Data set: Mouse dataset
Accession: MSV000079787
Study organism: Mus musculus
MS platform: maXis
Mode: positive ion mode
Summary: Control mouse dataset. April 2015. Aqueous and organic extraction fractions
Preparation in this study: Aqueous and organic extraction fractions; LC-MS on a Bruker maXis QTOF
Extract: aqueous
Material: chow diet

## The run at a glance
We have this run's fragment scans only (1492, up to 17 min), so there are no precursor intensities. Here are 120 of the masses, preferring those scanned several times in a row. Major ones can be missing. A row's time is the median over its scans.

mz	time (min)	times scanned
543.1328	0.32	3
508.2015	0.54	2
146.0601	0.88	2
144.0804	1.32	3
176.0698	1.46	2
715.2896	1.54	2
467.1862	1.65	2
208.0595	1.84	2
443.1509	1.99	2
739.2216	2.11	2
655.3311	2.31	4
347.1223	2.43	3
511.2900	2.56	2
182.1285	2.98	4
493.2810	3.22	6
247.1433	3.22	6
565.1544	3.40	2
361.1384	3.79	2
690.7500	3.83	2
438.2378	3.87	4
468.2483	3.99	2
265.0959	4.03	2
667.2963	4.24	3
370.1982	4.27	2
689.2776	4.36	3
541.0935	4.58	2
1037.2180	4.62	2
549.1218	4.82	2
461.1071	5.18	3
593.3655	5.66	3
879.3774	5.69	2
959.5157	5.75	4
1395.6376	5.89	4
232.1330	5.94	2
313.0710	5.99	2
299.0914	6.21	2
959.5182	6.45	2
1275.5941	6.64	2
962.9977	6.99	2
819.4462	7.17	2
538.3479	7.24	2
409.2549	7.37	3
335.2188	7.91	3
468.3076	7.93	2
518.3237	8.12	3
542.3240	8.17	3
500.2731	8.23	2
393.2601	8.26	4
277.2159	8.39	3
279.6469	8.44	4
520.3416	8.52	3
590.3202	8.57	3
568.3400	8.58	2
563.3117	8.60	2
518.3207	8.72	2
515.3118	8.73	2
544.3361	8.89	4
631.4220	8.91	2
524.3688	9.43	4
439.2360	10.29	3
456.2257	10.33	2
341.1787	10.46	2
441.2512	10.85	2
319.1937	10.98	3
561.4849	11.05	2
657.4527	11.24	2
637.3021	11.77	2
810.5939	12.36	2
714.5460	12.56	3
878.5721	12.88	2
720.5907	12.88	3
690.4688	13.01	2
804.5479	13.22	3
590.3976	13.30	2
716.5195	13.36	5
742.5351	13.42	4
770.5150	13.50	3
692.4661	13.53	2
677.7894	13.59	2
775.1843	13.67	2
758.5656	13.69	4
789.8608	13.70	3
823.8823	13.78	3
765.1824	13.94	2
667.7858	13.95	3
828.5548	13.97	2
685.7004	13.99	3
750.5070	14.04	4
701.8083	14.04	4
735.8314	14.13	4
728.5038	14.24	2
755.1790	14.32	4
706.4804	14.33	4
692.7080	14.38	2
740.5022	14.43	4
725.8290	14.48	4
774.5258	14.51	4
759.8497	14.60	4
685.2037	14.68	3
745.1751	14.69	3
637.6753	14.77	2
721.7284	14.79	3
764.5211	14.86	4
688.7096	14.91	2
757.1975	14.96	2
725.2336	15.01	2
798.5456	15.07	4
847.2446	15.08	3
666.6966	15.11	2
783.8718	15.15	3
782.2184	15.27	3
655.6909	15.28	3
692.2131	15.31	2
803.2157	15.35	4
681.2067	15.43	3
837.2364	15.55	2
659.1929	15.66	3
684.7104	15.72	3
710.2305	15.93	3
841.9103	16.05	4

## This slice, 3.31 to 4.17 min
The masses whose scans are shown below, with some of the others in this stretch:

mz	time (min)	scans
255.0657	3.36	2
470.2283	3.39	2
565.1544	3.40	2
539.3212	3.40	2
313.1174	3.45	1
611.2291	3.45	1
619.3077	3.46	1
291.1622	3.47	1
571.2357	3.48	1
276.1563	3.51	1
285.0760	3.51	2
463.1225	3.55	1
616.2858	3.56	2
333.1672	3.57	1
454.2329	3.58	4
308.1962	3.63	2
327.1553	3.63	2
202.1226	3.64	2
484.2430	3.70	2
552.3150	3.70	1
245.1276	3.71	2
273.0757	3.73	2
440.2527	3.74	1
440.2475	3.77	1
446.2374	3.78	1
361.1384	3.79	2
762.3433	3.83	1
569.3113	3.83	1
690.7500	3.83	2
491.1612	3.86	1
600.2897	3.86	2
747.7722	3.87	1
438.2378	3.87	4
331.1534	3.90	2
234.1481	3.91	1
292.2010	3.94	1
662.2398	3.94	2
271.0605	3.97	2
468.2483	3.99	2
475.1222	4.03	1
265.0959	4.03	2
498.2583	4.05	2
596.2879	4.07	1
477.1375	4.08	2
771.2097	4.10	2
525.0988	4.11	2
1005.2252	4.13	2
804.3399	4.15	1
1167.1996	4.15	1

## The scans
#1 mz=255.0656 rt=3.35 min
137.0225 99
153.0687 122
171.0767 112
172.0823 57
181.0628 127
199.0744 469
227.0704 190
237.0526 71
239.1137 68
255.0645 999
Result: Ion formula C15H11O4+; adduct and structure open.
Peak formulas, by exact mass:
- 255.0645: C15H11O4+ precursor
- 237.0526: C15H9O3+ (loss of H2O)
- 227.0704: C14H11O3+ (loss of CO)
- 199.0744: C13H11O2+ (loss of C2O2)
- 181.0628: C13H9O+ (loss of C2H2O3)
- 153.0687: C12H9+
- 137.0225: C7H5O3+

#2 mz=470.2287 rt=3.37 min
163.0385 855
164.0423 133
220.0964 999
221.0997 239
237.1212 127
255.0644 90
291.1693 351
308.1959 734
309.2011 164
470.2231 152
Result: Level 3: C25H31N3O6 | [M+H]+ | Di-caffeoyl-spermidine or isomer | N(CCCCNC(=O)C=Cc1ccc(O)c(O)c1)CCCNC(=O)C=Cc1ccc(O)c(O)c1.
Peak formulas, by exact mass:
- 470.2231: C25H32N3O6+ precursor
- 308.1959: C16H26N3O3+
- 291.1693: C16H23N2O3+
- 220.0964: C12H14NO3+
- 163.0385: C9H7O3+

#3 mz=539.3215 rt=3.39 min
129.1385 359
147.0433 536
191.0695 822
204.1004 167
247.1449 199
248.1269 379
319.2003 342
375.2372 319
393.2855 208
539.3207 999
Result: Ion C30H43N4O5+, likely [M+H]+ of C30H42N4O5; structure open.
Candidates for C30H42N4O5 [M+H]+, with the chance of each:
- COc1ccc(C=CC(=O)N2CCCCNCCCNC(c3ccc(O)cc3)CC(=O)NCCC2)cc1OC (in silico): 13%
- something else: 87%
Peak formulas, by exact mass:
- 539.3207: C30H43N4O5+ precursor
- 393.2855: C21H37N4O3+
- 375.2372: C20H31N4O3+
- 319.2003: C18H27N2O3+
- 248.1269: C14H18NO3+
- 247.1449: C14H19N2O2+
- 204.1004: C12H14NO2+
- 191.0695: C11H11O3+
- 147.0433: C9H7O2+
- 129.1385: C7H17N2+

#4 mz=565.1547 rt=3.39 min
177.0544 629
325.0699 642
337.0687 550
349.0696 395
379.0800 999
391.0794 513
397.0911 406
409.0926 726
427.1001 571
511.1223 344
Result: Ion formula C26H29O14+; adduct and structure open.
Peak formulas, by exact mass:
- 511.1223: C26H23O11+ (loss of 3 H2O)
- 427.1001: C22H19O9+
- 397.0911: C21H17O8+
- 337.0687: C19H13O6+
- 325.0699: C18H13O6+
- 177.0544: C10H9O3+

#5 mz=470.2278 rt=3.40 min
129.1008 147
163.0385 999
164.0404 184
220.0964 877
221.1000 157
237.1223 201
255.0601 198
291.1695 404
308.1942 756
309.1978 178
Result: [M+H]+ of C25H31N3O6. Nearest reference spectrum Di-caffeoyl-spermidine, O=C(C=Cc1ccc(O)c(O)c1)NCCCCNCCCNC(=O)C=Cc1ccc(O)c(O)c1; the fit is partial, so an isomer is as likely.
Peak formulas, by exact mass:
- 308.1942: C16H26N3O3+
- 291.1695: C16H23N2O3+
- 220.0964: C12H14NO3+
- 163.0385: C9H7O3+

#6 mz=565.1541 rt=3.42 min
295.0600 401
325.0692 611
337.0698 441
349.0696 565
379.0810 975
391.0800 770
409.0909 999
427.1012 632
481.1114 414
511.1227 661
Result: Ion formula C26H29O14+; adduct and structure open. Likely class: Flavonoids.
Peak formulas, by exact mass:
- 511.1227: C26H23O11+ (loss of 3 H2O)
- 481.1114: C25H21O10+
- 427.1012: C22H19O9+
- 337.0698: C19H13O6+
- 325.0692: C18H13O6+
- 295.0600: C17H11O5+

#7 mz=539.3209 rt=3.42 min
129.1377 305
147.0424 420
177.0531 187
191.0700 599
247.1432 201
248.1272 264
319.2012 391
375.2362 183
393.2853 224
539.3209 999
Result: Ion C30H43N4O5+, likely [M+H]+ of C30H42N4O5; structure open.
Candidates for C30H42N4O5 [M+H]+, with the chance of each:
- COc1ccc(C=CC(=O)N2CCCCNCCCNC(c3ccc(O)cc3)CC(=O)NCCC2)cc1OC (in silico): 13%
- something else: 87%
Peak formulas, by exact mass:
- 539.3209: C30H43N4O5+ precursor
- 393.2853: C21H37N4O3+
- 375.2362: C20H31N4O3+
- 319.2012: C18H27N2O3+
- 248.1272: C14H18NO3+
- 247.1432: C14H19N2O2+
- 191.0700: C11H11O3+
- 177.0531: C10H9O3+
- 129.1377: C7H17N2+

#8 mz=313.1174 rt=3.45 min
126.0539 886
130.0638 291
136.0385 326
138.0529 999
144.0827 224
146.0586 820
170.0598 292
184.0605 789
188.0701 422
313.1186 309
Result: Ion C17H17N2O4+, likely [M+H]+ of C17H16N2O4; structure open.
Candidates for C17H16N2O4 [M+H]+, with the chance of each:
- Calipyridone C, Cc1cc(O)cc(=O)n1C(Cc1c[nH]c2ccccc12)C(=O)O: 52%
- something else: 48%
Peak formulas, by exact mass:
- 313.1186: C17H17N2O4+ precursor
- 188.0701: C11H10NO2+
- 184.0605: C8H10NO4+
- 170.0598: C11H8NO+
- 146.0586: C9H8NO+
- 136.0385: C7H6NO2+
- 130.0638: C9H8N+
- 126.0539: C6H8NO2+

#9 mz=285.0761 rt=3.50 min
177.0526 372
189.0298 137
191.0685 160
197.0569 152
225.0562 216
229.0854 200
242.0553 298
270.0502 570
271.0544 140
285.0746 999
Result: Ion formula C16H13O5+; adduct and structure open.

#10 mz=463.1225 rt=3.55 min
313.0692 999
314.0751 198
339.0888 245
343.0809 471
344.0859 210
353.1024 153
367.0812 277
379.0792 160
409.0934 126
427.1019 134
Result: Ion formula C22H23O11+; adduct and structure open.
Peak formulas, by exact mass:
- 427.1019: C22H19O9+ (loss of 2 H2O)
- 409.0934: C22H17O8+ (loss of 3 H2O)
- 379.0792: C21H15O7+
- 367.0812: C20H15O7+
- 353.1024: C20H17O6+
- 343.0809: C18H15O7+
- 313.0692: C17H13O6+

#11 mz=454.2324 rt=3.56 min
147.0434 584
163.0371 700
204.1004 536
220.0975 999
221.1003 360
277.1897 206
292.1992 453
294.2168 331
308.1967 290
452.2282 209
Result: Ion C25H32N3O5+, likely [M+H]+ of C25H31N3O5; structure open.
Peak formulas, by exact mass:
- 308.1967: C16H26N3O3+
- 292.1992: C16H26N3O2+
- 277.1897: C16H25N2O2+
- 220.0975: C12H14NO3+
- 204.1004: C12H14NO2+
- 147.0434: C9H7O2+

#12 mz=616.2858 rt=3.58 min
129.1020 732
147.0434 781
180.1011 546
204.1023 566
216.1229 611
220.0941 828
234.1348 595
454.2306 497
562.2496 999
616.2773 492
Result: Ion C31H42N3O10+, likely [M+H]+ of C31H41N3O10; structure open.
Candidates for C31H41N3O10 [M+H]+, with the chance of each:
- O=C(C=Cc1ccc(O)cc1)NCCCN(CCCCNCC(=O)C(O)C(O)C(O)CO)C(=O)C=Cc1ccc(O)c(O)c1 (in silico): 12%
- something else: 88%
Peak formulas, by exact mass:
- 616.2773: C31H42N3O10+ precursor
- 454.2306: C25H32N3O5+
- 234.1348: C13H18N2O2+•
- 216.1229: C10H18NO4+
- 204.1023: C12H14NO2+
- 180.1011: C10H14NO2+
- 147.0434: C9H7O2+
- 129.1020: C6H13N2O+

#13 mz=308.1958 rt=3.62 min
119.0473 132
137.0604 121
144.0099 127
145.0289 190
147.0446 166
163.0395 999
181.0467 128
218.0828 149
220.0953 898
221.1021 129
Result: Best ion formula, uncertain: C16H26N3O3+. May be an in-source fragment.
Peak formulas, by exact mass:
- 221.1021: C12H15NO3+•
- 220.0953: C12H14NO3+ (loss of C4H12N2)
- 181.0467: C7H7N3O3+•
- 163.0395: C9H7O3+
- 147.0446: C9H7O2+
- 145.0289: C9H5O2+
- 137.0604: C8H9O2+
- 119.0473: C6H5N3+•

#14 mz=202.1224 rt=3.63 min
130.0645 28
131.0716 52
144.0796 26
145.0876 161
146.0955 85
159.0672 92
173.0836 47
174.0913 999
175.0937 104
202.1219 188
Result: Ion C13H16NO+, likely [M+H]+ of C13H15NO; structure open.
Candidates for C13H15NO [M+H]+, with the chance of each:
- 6-ethoxy-2,4-dimethylquinoline, CCOc1ccc2nc(C)cc(C)c2c1: 53%
- something else: 47%
Peak formulas, by exact mass:
- 202.1219: C13H16NO+ precursor
- 174.0913: C11H12NO+ (loss of C2H4)
- 146.0955: C10H12N+ (loss of C3H4O)
- 145.0876: C10H11N+•

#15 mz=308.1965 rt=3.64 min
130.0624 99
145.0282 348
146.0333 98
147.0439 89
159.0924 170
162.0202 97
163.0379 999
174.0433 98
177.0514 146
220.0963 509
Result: Best ion formula, uncertain: C16H26N3O3+.
Peak formulas, by exact mass:
- 220.0963: C12H14NO3+ (loss of C4H12N2)
- 177.0514: C8H7N3O2+•
- 163.0379: C9H7O3+
- 159.0924: C10H11N2+
- 147.0439: C9H7O2+
- 145.0282: C9H5O2+

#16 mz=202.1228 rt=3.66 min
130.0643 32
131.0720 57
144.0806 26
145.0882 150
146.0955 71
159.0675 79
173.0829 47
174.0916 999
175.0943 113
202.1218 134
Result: Ion C13H16NO+, likely [M+H]+ of C13H15NO; structure open.
Candidates for C13H15NO [M+H]+, with the chance of each:
- 6-ethoxy-2,4-dimethylquinoline, CCOc1ccc2nc(C)cc(C)c2c1: 53%
- something else: 47%
Peak formulas, by exact mass:
- 202.1218: C13H16NO+ precursor
- 174.0916: C11H12NO+ (loss of C2H4)
- 146.0955: C10H12N+ (loss of C3H4O)
- 145.0882: C10H11N+•

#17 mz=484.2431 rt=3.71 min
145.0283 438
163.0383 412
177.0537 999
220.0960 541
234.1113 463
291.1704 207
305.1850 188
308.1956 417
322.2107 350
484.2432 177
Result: Formula C26H33N3O6, ion [M+H]+. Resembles Caffeoyl,feruloyl-spermidine (COc1cc(C=CC(=O)NCCCCNCCCNC(=O)C=Cc2ccc(O)c(O)c2)ccc1O) but not peak for peak; possibly an isomer.
Peak formulas, by exact mass:
- 484.2432: C26H34N3O6+ precursor
- 322.2107: C17H28N3O3+
- 308.1956: C16H26N3O3+
- 291.1704: C16H23N2O3+
- 220.0960: C12H14NO3+
- 177.0537: C10H9O3+
- 163.0383: C9H7O3+

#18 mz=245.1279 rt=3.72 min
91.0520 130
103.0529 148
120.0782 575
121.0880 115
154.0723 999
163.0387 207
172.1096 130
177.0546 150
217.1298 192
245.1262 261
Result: Ion C14H17N2O2+, likely [M+H]+ of C14H16N2O2; structure open.

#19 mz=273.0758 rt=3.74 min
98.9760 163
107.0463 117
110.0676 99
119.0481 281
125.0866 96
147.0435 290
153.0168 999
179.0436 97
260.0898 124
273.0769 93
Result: Ion C15H13O5+, likely [M+H]+ of C15H12O5; structure open.
Candidates for C15H12O5 [M+H]+, with the chance of each:
- Naringenin chalcone, O=C(C=Cc1ccc(O)cc1)c1c(O)cc(O)cc1O: 12%
- naringenin, O=C1CC(c2ccc(O)cc2)Oc2cc(O)cc(O)c21: 3%
- something else: 85%
Peak formulas, by exact mass:
- 273.0769: C15H13O5+ precursor
- 153.0168: C7H5O4+
- 147.0435: C9H7O2+
- 119.0481: C8H7O+

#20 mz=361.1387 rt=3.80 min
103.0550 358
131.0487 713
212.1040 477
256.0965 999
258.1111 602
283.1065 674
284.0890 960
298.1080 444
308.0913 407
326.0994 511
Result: Ion C18H21N2O6+, likely [M+H]+ of C18H20N2O6; structure open. A better scan would help confirm this.
Peak formulas, by exact mass:
- 326.0994: C18H16NO5+ (loss of H2O + NH3)
- 308.0913: C18H14NO4+ (loss of 2 H2O + NH3)
- 298.1080: C17H16NO4+ (loss of CH5NO2)
- 284.0890: C16H14NO4+ (loss of C2H7NO2)
- 283.1065: C16H15N2O3+ (loss of C2H6O3)
- 258.1111: C15H16NO3+
- 256.0965: C15H14NO3+
- 212.1040: C11H16O4+•
- 131.0487: C9H7O+
- 103.0550: C8H7+

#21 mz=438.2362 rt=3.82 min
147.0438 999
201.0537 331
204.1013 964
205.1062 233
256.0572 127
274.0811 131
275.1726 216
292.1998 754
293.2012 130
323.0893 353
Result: [M+H]+ of C25H31N3O4. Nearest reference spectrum Dicoumaroyl Spermidine, O=C(C=Cc1ccc(O)cc1)NCCCCNCCCNC(=O)C=Cc1ccc(O)cc1; the fit is partial, so an isomer is as likely.
Peak formulas, by exact mass:
- 292.1998: C16H26N3O2+
- 275.1726: C16H23N2O2+
- 204.1013: C12H14NO2+
- 147.0438: C9H7O2+

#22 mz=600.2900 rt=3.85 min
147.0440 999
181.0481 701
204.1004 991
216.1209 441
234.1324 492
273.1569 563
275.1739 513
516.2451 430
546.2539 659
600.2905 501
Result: Ion C31H42N3O9+, likely [M+H]+ of C31H41N3O9; structure open.
Candidates for C31H41N3O9 [M+H]+, with the chance of each:
- O=C(C=Cc1ccc(O)cc1)NCCCN(CCCCNCC(=O)C(O)C(O)C(O)CO)C(=O)C=Cc1ccc(O)cc1 (in silico): 14%
- something else: 86%
Peak formulas, by exact mass:
- 600.2905: C31H42N3O9+ precursor
- 516.2451: C30H34N3O5+
- 275.1739: C16H23N2O2+
- 273.1569: C16H21N2O2+
- 234.1324: C10H20NO5+
- 216.1209: C10H18NO4+
- 204.1004: C12H14NO2+
- 181.0481: C9H9O4+
- 147.0440: C9H7O2+

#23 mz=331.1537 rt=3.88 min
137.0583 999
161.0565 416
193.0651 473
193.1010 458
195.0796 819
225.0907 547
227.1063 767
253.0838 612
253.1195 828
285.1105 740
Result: Ion C19H23O5+, likely [M+H]+ of C19H22O5; structure open.
Peak formulas, by exact mass:
- 285.1105: C17H17O4+ (loss of C2H6O)
- 253.1195: C17H17O2+ (loss of C2H6O3)
- 253.0838: C16H13O3+
- 227.1063: C15H15O2+
- 225.0907: C15H13O2+
- 195.0796: C14H11O+
- 193.1010: C15H13+
- 137.0583: C8H9O2+

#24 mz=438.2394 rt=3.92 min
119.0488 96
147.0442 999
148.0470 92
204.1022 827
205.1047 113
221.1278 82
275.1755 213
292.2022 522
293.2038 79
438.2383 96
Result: Level 2: Dicoumaroyl Spermidine | C25H31N3O4 | [M+H]+ | Oc1ccc(C=CC(=O)NCCCCNCCCNC(=O)C=Cc2ccc(O)cc2)cc1.
Peak formulas, by exact mass:
- 438.2383: C25H32N3O4+ precursor
- 275.1755: C16H23N2O2+
- 221.1278: C12H17N2O2+ (*NCCCNC(=O)C=Cc1ccc(O)cc1)
- 204.1022: C12H14NO2+ (*CCCNC(=O)C=Cc1ccc(O)cc1)
- 147.0442: C9H7O2+ coumaroyl acylium
- 119.0488: C8H7O+ (*C=Cc1ccc(O)cc1)

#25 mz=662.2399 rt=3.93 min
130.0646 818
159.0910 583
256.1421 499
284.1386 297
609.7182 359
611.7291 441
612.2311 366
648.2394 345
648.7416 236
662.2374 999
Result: Small ions: 130.0646 C9H8N+. Possible markers: 130.0646 (indole methylene). No formula scored well. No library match.

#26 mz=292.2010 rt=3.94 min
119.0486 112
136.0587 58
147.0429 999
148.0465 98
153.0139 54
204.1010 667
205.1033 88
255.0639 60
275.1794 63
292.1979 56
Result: Ion C16H26N3O2+, likely [M+H]+ of C16H25N3O2; structure open.
Candidates for C16H25N3O2 [M+H]+, with the chance of each:
- p-Coumaroyl spermidine, NCCCNCCCCNC(=O)C=Cc1ccc(O)cc1: 18%
- NCCCCNCCCNC(=O)C=Cc1ccc(O)cc1 (in silico): 10%
- NCCCCNCCCNC(=O)C=Cc1cccc(O)c1 (in silico): 4%
- something else: 68%
Peak formulas, by exact mass:
- 292.1979: C16H26N3O2+ precursor
- 204.1010: C12H14NO2+ (loss of C4H12N2)
- 147.0429: C9H7O2+
- 119.0486: C8H7O+

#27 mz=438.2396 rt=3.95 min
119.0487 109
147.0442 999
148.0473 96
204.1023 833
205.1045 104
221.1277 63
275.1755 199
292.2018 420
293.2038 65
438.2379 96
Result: [M+H]+ of Dicoumaroyl Spermidine (C25H31N3O4); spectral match. O=C(C=Cc1ccc(O)cc1)NCCCCNCCCNC(=O)C=Cc1ccc(O)cc1.
Peak formulas, by exact mass:
- 438.2379: C25H32N3O4+ precursor
- 292.2018: C16H26N3O2+
- 275.1755: C16H23N2O2+
- 221.1277: C12H17N2O2+ (*NCCCNC(=O)C=Cc1ccc(O)cc1)
- 204.1023: C12H14NO2+ (*CCCNC(=O)C=Cc1ccc(O)cc1)
- 147.0442: C9H7O2+ coumaroyl acylium
- 119.0487: C8H7O+ (*C=Cc1ccc(O)cc1)

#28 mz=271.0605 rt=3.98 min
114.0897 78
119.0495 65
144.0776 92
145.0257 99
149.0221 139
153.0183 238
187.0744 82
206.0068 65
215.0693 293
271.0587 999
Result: Ion formula C15H11O5+; adduct and structure open.

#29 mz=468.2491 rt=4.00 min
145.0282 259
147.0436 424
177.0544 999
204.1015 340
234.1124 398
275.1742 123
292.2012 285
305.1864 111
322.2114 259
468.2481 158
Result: Tentatively COc1cc(C=CC(=O)NCCCCN(CCCN)C(=O)C=Cc2ccc(O)cc2)ccc1O or a related isomer (C26H33N3O5, [M+H]+). Likely class: Cinnamic acids and derivatives.
Candidates for C26H33N3O5 [M+H]+, with the chance of each:
- COc1cc(C=CC(=O)NCCCCN(CCCN)C(=O)C=Cc2ccc(O)cc2)ccc1O: 12%
- COc1cc(C=CC(=O)NCCCCNCCCNC(=O)C=Cc2ccc(O)cc2)ccc1O: 11%
- COc1cc(C=CC(=O)N(CCCCN)CCCNC(=O)C=Cc2ccc(O)cc2)ccc1O: 10%
- COc1cc(C=CC(=O)NCCCNCCCCNC(=O)C=Cc2ccc(O)cc2)ccc1O: 5%
- something else: 62%
Peak formulas, by exact mass:
- 468.2481: C26H34N3O5+ precursor
- 322.2114: C17H28N3O3+
- 305.1864: C17H25N2O3+
- 292.2012: C16H26N3O2+
- 275.1742: C16H23N2O2+
- 234.1124: C13H16NO3+
- 204.1015: C12H14NO2+
- 177.0544: C10H9O3+
- 147.0436: C9H7O2+
- 145.0282: C9H5O2+

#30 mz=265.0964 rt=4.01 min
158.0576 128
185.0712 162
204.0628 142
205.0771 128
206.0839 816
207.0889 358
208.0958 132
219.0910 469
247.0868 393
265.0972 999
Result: [M+H]+ of C16H12N2O2; best candidate, uncertain: Perlolyrine, OCc1ccc(-c2nccc3c2[nH]c2ccccc23)o1.
Candidates for C16H12N2O2 [M+H]+, with the chance of each:
- Perlolyrine, OCc1ccc(-c2nccc3c2[nH]c2ccccc23)o1: 70%
- something else: 30%
Peak formulas, by exact mass:
- 265.0972: C16H13N2O2+ precursor
- 247.0868: C16H11N2O+ (loss of H2O)
- 219.0910: C15H11N2+ (loss of CH2O2)
- 206.0839: C14H10N2+•
- 185.0712: C11H9N2O+ (loss of C5H4O)

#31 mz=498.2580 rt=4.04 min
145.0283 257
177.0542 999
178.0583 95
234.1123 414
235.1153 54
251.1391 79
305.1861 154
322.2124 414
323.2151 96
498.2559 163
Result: [M+H]+ of C27H35N3O6. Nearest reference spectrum Di-feruloyl-spermidine, c1cc(O)c(OC)cc1C=CC(=O)NCCCCNCCCNC(=O)C=Cc1ccc(O)c(OC)c1; the fit is partial, so an isomer is as likely.
Peak formulas, by exact mass:
- 498.2559: C27H36N3O6+ precursor
- 322.2124: C17H28N3O3+
- 305.1861: C17H25N2O3+
- 234.1123: C13H16NO3+
- 177.0542: C10H9O3+
- 145.0283: C9H5O2+

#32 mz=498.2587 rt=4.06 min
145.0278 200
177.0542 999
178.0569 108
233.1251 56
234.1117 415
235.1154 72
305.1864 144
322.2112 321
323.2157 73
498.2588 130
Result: Neutral formula C27H35N3O6 ([M+H]+); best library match Di-feruloyl-spermidine, SMILES c1cc(O)c(OC)cc1C=CC(=O)NCCCNCCCCNC(=O)C=Cc1ccc(O)c(OC)c1.
Peak formulas, by exact mass:
- 498.2588: C27H36N3O6+ precursor
- 322.2112: C17H28N3O3+
- 305.1864: C17H25N2O3+
- 234.1117: C13H16NO3+ (*CCCNC(=O)C=Cc1ccc(O)c(OC)c1)
- 177.0542: C10H9O3+ feruloyl acylium
- 145.0278: C9H5O2+

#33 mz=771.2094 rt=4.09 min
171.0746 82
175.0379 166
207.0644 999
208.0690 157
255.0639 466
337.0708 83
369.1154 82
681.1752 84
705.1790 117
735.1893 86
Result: Ion formula C37H39O18+; adduct and structure open.
Peak formulas, by exact mass:
- 735.1893: C37H35O16+ (loss of 2 H2O)
- 705.1790: C36H33O15+
- 681.1752: C34H33O15+ (loss of C3H6O3)
- 369.1154: C17H21O9+
- 337.0708: C19H13O6+
- 255.0639: C15H11O4+
- 207.0644: C11H11O4+
- 175.0379: C10H7O3+

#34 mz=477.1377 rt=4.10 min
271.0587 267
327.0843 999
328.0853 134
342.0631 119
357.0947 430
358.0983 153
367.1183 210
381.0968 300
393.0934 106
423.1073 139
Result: Likely COc1cc(-c2cc(=O)c3c(O)c(C4OC(CO)C(O)C(O)C4O)c(OC)cc3o2)ccc1O or a close isomer (C23H24O11, [M+H]+).
Peak formulas, by exact mass:
- 423.1073: C23H19O8+ (loss of 3 H2O)
- 393.0934: C22H17O7+
- 381.0968: C21H17O7+
- 367.1183: C21H19O6+
- 357.0947: C19H17O7+
- 327.0843: C18H15O6+
- 271.0587: C15H11O5+

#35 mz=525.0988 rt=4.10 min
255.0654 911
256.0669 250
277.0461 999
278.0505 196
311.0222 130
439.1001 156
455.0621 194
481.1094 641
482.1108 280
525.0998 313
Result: Likely Malonyldaidzin, O=C(O)CC(=O)OCC1OC(Oc2ccc3c(=O)c(-c4ccc(O)cc4)coc3c2)C(O)C(O)C1O or a close isomer (C24H22O12, [M+Na]+).
Candidates for C24H22O12 [M+Na]+, with the chance of each:
- Malonyldaidzin, O=C(O)CC(=O)OCC1OC(Oc2ccc3c(=O)c(-c4ccc(O)cc4)coc3c2)C(O)C(O)C1O: 41%
- O=C(O)CC(=O)OCC1OC(Oc2cc(O)c3c(=O)c(-c4ccccc4)coc3c2)C(O)C(O)C1O: 7%
- something else: 52%
Peak formulas, by exact mass:
- 525.0998: C24H22NaO12+ precursor
- 481.1094: C23H22NaO10+ (loss of CO2)
- 455.0621: C22H15O11+
- 277.0461: C15H10NaO4+
- 255.0654: C15H11O4+

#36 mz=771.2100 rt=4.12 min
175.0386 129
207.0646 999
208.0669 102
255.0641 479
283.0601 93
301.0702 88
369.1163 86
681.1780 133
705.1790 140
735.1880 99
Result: Ion formula C37H39O18+; adduct and structure open.
Peak formulas, by exact mass:
- 735.1880: C37H35O16+ (loss of 2 H2O)
- 705.1790: C36H33O15+
- 681.1780: C34H33O15+ (loss of C3H6O3)
- 369.1163: C17H21O9+
- 301.0702: C16H13O6+
- 283.0601: C16H11O5+
- 255.0641: C15H11O4+
- 207.0646: C11H11O4+
- 175.0386: C10H7O3+

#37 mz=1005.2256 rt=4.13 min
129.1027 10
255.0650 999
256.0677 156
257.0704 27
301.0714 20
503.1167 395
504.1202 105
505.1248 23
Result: Appears at about the same time as scan 35, and together they fit one molecule, C24H22O12, as [M+Na]+ there and [2M+H]+ here. That would make the ion C48H45O24+.
Peak formulas, by exact mass:
- 503.1167: C24H23O12+
- 255.0650: C15H11O4+

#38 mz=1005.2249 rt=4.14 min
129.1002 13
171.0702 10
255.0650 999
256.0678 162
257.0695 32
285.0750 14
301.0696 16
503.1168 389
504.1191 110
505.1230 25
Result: Elutes with scan 35, and the two masses fit one molecule, C24H22O12, as [M+Na]+ there and [2M+H]+ here. The ion is then C48H45O24+.
Peak formulas, by exact mass:
- 503.1168: C24H23O12+
- 255.0650: C15H11O4+

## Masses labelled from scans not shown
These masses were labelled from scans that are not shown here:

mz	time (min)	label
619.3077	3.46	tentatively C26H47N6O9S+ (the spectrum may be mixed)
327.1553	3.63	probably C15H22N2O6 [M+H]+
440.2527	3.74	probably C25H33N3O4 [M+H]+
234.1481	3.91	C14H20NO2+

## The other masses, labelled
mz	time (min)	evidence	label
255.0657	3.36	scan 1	C15H11O4+
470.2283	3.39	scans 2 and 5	tentatively Di-caffeoyl-spermidine or an isomer, C25H31N3O6 [M+H]+
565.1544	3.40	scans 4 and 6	C26H29O14+
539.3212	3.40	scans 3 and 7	probably C30H42N4O5 [M+H]+
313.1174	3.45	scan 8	probably C17H16N2O4 [M+H]+
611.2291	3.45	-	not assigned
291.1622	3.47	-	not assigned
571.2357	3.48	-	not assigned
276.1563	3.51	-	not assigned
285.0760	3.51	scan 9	probably C16H13O5+
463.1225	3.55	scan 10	C22H23O11+
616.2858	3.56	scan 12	probably C31H41N3O10 [M+H]+
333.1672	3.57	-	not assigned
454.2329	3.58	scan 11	probably C25H31N3O5 [M+H]+
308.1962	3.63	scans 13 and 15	tentatively C16H26N3O3+
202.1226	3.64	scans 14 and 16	probably C13H15NO [M+H]+
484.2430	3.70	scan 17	tentatively Caffeoyl,feruloyl-spermidine or an isomer, C26H33N3O6 [M+H]+
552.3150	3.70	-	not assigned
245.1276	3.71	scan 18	probably C14H16N2O2 [M+H]+
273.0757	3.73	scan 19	probably C15H12O5 [M+H]+
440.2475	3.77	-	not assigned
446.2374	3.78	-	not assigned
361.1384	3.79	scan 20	probably C18H20N2O6 [M+H]+
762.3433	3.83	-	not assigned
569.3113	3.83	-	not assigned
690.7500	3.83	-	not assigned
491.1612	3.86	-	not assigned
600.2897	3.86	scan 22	probably C31H41N3O9 [M+H]+
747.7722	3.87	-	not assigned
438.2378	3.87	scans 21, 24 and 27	putatively Dicoumaroyl Spermidine, C25H31N3O4 [M+H]+
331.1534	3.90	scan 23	probably C19H22O5 [M+H]+
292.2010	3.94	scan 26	probably C16H25N3O2 [M+H]+
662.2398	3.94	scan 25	not assigned
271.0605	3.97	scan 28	probably C15H11O5+
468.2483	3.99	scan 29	tentatively COc1cc(C=CC(=O)NCCCCN(CCCN)C(=O)C=Cc2ccc(O)cc2)ccc1O or an isomer, C26H33N3O5 [M+H]+
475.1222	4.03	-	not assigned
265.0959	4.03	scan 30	tentatively Perlolyrine, C16H12N2O2 [M+H]+
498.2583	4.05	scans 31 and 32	putatively Di-feruloyl-spermidine, C27H35N3O6 [M+H]+
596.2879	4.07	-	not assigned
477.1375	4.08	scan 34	likely COc1cc(-c2cc(=O)c3c(O)c(C4OC(CO)C(O)C(O)C4O)c(OC)cc3o2)ccc1O or an isomer, C23H24O11 [M+H]+
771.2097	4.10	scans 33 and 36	C37H39O18+
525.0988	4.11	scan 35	likely Malonyldaidzin or an isomer, C24H22O12 [M+Na]+
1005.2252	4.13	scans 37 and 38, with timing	probably [2M+H]+ of the molecule that gives 525.0988 (likely Malonyldaidzin or an isomer)
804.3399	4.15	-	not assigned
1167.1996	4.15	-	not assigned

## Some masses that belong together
- At 4.11 min, 2 masses probably come from one molecule, likely Malonyldaidzin or an isomer (C24H22O12): 525.0988 [M+Na]+ and 1005.2252 [2M+H]+.